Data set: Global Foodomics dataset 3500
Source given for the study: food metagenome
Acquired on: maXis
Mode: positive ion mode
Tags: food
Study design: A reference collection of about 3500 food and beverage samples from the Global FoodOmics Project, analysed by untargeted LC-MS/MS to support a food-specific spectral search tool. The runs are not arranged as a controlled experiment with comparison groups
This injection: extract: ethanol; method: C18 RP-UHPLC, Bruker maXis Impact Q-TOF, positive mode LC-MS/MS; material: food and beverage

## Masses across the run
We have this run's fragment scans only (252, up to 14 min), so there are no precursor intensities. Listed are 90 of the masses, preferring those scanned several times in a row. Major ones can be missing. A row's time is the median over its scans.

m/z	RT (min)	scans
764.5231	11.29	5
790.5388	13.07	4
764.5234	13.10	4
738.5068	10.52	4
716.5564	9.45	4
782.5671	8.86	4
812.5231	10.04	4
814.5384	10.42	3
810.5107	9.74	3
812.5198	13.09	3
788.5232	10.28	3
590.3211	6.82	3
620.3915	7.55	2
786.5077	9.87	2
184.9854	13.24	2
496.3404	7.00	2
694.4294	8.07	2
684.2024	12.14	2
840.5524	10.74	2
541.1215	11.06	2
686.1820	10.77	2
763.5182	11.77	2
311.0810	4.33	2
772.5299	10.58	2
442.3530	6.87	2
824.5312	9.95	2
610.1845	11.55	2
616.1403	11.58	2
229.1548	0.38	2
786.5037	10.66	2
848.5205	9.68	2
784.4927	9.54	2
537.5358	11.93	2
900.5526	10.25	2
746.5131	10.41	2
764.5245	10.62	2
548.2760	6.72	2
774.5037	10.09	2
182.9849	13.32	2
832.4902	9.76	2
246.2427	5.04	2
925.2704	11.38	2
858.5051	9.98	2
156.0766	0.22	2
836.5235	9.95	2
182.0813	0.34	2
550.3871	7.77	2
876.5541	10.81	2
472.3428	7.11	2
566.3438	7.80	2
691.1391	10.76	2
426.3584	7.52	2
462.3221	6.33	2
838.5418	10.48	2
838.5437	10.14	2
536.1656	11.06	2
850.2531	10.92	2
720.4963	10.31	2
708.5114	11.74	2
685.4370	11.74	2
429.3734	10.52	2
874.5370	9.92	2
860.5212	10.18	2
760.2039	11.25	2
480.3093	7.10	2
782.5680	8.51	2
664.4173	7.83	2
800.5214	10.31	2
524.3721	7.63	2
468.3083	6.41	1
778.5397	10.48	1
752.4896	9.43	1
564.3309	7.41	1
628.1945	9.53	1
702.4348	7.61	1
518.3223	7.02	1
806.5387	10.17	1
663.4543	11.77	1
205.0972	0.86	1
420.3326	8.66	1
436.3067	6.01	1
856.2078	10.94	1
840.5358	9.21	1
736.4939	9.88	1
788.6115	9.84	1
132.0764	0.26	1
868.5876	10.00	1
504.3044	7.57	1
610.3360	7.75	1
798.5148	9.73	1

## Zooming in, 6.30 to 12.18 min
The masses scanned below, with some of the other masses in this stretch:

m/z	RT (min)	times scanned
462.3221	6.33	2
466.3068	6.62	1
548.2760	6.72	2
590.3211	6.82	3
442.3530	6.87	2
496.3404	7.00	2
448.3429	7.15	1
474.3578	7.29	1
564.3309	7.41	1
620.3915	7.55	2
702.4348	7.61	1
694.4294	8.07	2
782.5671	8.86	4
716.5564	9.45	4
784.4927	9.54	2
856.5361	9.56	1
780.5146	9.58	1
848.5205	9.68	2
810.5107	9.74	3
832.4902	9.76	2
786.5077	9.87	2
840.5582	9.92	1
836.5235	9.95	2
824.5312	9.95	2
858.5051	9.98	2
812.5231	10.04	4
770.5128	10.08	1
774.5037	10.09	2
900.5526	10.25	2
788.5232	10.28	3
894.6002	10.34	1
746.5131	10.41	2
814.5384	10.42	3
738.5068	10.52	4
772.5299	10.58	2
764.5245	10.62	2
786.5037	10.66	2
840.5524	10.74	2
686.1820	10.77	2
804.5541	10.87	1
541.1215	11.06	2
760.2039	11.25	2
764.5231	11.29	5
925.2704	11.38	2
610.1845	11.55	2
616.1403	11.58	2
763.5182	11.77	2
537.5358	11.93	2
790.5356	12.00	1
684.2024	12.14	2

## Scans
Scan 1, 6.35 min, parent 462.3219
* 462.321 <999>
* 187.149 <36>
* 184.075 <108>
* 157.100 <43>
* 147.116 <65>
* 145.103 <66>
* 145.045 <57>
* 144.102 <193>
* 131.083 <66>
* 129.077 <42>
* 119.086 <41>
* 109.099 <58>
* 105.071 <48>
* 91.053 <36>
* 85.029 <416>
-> A weak lead: CAR 20:5;O, C27H43NO5, [M+H]+. Estimated probability 0.68.
Fragment ions:
  462.321: precursor
  187.149: C14H19+
  157.100: C12H13+
  147.116: C11H15+
  144.102: C7H14NO2+
  119.086: C9H11+
  85.029: C4H5O2+

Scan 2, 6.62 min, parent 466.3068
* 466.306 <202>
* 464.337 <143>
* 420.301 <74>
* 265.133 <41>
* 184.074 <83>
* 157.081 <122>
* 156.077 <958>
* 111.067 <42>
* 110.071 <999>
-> Likely His-C22:6, CCC=CCC=CCC=CCC=CCC=CCC=CCCC(=O)NC(Cc1ncc[nH]1)C(=O)O or a close isomer (C28H39N3O3, [M+H]+). Estimated probability 0.74. Likely class: Carboxylic acids and derivatives.
Fragment ions:
  466.306: precursor
  420.301: C27H38N3O+ (loss of CH2O2)
  265.133: C17H17N2O+
  156.077: C6H10N3O2+
  110.071: C5H8N3+
Chance of each structure for C28H39N3O3 [M+H]+:
  His-C22:6, CCC=CCC=CCC=CCC=CCC=CCC=CCCC(=O)NC(Cc1ncc[nH]1)C(=O)O, p=0.12
  not listed, p=0.88

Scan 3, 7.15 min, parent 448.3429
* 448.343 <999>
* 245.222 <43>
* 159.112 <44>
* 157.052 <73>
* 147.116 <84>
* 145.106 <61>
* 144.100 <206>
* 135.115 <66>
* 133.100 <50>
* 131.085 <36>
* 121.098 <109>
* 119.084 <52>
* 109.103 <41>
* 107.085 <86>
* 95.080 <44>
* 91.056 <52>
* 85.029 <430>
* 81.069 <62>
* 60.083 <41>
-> Best ion formula, uncertain: C27H46NO4+. A better scan would help confirm this.

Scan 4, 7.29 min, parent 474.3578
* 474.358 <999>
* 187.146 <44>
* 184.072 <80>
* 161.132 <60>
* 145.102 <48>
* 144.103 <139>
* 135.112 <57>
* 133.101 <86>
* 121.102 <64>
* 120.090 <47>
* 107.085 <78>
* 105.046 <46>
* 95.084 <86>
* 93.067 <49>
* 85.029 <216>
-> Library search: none. No confident formula. Low-mass fragments fit 161.132 C12H17+, 135.112 C5H15N2O2+, 133.101 C10H13+, 107.085 C8H11+, 85.029 C4H5O2+.

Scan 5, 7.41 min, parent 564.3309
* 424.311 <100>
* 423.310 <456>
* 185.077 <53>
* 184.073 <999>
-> Best ion formula, uncertain: C27H51NO9P+. Estimated probability 0.82. Likely class: Glycerophospholipids.
Fragment ions:
  423.310: C25H43O5+ (loss of C2H8NO4P)

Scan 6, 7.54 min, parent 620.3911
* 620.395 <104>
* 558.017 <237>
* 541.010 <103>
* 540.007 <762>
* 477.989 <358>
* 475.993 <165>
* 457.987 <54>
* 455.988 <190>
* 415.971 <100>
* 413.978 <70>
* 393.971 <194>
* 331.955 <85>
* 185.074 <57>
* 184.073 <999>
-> Best ion formula, uncertain: C31H59NO9P+.

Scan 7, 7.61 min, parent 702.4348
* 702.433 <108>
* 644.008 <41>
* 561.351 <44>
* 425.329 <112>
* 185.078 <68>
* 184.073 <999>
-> A weak lead: PS 30:3, C36H64NO10P, [M+H]+. Estimated probability 0.68.
Fragment ions:
  702.433: precursor
  425.329: C28H43NO2+•

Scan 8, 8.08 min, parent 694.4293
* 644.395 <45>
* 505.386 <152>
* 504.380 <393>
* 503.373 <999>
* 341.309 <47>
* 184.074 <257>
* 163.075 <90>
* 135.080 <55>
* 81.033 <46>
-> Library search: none. Candidate ion formulas, none certain: C34H65NO11P+, score 0.43; C39H61NNaO8+, score 0.11.

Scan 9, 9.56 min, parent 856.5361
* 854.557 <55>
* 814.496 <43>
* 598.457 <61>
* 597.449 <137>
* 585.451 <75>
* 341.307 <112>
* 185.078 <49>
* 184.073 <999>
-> Best ion formula, uncertain: C43H80NNaO12P+. This ion alone may not settle the call. Estimated probability 0.56.

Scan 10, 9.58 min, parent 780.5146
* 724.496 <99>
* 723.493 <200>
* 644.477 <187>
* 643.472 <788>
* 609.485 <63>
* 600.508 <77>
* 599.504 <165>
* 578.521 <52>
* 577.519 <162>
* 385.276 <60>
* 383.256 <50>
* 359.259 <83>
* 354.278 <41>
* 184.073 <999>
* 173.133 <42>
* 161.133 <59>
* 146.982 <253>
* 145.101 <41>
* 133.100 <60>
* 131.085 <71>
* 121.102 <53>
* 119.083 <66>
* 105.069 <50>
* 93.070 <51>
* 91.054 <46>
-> Probably PS O-37:6, C43H74NO9P, as [M+H]+. Estimated probability 0.75.
Fragment ions:
  723.493: C41H72O8P+ (loss of C2H3NO)
  599.504: C39H67O4+ (loss of C4H8NO5P)
  577.519: C37H69O4+
  359.259: C23H35O3+
  161.133: C12H17+
  145.101: C11H13+
  131.085: C10H11+
  121.102: C9H13+
  105.069: C8H9+
  93.070: C7H9+
  91.054: C7H7+

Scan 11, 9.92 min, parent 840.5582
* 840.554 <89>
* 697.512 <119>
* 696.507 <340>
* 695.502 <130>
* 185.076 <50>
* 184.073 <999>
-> Best ion formula, uncertain: C49H79NO8P+. Estimated probability 0.66.

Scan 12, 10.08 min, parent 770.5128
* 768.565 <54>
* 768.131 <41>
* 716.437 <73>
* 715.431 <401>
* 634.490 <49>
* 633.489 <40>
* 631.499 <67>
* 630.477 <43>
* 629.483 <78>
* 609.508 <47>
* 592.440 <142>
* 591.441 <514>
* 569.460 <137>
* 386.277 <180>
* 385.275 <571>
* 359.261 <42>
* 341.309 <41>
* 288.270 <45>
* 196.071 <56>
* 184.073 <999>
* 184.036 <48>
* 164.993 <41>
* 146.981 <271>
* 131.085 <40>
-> Best ion formula, uncertain: C45H73NO7P+. Estimated probability 0.82. Likely class: Glycerophospholipids. A better scan would help confirm this.
Fragment ions:
  633.489: C42H65O4+ (loss of C3H8NO3P)
  569.460: C40H59NO+•
  385.275: C25H37O3+
  288.270: C20H34N+
  184.036: C4H11NO5P+
  131.085: C10H11+

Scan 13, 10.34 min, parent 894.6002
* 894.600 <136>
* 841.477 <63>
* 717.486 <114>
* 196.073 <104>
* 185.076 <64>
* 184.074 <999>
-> Best ion formula, uncertain: C53H85NO8P+.
Fragment ions:
  894.600: precursor
  717.486: C42H70O7P+ (loss of C11H15NO)
  196.073: C6H15NO4P+

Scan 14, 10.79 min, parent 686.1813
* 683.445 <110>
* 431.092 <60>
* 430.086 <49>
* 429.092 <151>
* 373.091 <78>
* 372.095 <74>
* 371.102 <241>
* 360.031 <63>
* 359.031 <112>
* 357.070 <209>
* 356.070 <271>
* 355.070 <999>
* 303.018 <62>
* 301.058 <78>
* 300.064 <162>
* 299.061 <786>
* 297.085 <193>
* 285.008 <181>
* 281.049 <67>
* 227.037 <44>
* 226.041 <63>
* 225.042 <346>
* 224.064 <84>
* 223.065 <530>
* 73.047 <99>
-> Likely siloxane background ion. Estimated probability 0.95.

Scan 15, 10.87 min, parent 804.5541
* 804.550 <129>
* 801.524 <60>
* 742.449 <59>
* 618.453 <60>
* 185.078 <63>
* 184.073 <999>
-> Probably PC 38:7, C46H78NO8P, as [M+H]+. A better scan would help confirm this. Estimated probability 0.88.

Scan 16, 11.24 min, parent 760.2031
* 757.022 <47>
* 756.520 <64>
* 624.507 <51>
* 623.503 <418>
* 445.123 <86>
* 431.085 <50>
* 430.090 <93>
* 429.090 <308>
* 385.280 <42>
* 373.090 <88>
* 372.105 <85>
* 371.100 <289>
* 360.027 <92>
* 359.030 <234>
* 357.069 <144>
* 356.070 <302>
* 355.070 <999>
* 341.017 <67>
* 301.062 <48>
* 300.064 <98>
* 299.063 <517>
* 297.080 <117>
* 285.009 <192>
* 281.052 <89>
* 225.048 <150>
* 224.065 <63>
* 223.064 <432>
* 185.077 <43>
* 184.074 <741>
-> Likely siloxane background ion. Estimated probability 0.95.

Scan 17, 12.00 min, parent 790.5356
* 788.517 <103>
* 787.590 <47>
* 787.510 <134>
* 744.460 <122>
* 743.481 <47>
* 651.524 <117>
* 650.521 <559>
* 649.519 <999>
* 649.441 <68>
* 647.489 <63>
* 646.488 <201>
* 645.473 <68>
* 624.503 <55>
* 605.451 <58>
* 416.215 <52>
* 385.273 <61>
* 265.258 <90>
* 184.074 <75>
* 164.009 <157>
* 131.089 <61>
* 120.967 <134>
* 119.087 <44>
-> The ion is C45H77NO8P+.

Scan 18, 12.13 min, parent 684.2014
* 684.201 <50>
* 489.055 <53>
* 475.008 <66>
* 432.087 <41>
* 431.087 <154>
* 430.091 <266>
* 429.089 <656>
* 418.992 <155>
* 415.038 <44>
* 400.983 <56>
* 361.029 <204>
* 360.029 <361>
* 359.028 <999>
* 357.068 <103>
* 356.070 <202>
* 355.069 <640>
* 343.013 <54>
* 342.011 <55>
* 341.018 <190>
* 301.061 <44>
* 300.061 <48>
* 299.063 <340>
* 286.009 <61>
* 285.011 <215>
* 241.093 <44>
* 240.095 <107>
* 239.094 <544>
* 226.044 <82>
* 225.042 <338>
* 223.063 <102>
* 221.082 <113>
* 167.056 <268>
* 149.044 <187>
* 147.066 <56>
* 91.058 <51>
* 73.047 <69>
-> Likely siloxane background ion. Estimated probability 0.95.

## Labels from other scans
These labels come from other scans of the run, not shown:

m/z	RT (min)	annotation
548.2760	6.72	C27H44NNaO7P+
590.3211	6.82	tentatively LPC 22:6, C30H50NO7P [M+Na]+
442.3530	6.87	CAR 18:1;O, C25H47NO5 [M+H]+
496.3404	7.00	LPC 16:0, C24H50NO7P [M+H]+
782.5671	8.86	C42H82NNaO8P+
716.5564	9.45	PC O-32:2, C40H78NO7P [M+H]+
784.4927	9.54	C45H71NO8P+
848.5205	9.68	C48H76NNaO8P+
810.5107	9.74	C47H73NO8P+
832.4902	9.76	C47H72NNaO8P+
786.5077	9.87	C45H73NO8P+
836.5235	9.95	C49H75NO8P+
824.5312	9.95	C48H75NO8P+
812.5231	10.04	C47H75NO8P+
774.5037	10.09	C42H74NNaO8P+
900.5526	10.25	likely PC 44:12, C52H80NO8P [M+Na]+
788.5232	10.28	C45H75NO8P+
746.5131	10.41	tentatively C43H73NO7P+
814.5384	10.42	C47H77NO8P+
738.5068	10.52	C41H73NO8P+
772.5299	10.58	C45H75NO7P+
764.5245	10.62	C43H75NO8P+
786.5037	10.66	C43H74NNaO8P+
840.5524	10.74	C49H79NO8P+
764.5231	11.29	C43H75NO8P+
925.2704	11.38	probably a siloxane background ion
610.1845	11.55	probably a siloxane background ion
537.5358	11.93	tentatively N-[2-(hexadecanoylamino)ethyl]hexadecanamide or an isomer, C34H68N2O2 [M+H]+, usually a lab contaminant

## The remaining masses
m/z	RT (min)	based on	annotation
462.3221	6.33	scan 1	tentatively CAR 20:5;O, C27H43NO5 [M+H]+
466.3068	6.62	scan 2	likely His-C22:6 or an isomer, C28H39N3O3 [M+H]+
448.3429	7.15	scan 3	tentatively C27H46NO4+
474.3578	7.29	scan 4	unknown
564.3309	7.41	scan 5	tentatively C27H51NO9P+
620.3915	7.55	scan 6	tentatively C31H59NO9P+
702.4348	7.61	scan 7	tentatively PS 30:3, C36H64NO10P [M+H]+
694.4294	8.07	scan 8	unknown
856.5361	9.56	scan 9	tentatively C43H80NNaO12P+
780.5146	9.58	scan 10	likely PS O-37:6, C43H74NO9P [M+H]+
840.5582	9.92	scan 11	tentatively C49H79NO8P+
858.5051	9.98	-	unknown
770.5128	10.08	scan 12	tentatively C45H73NO7P+
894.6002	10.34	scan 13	tentatively C53H85NO8P+
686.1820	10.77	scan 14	probably a siloxane background ion
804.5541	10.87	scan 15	likely PC 38:7, C46H78NO8P [M+H]+
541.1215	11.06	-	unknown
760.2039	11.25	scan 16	probably a siloxane background ion
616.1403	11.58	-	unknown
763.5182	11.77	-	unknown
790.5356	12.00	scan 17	probably C45H77NO8P+
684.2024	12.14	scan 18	probably a siloxane background ion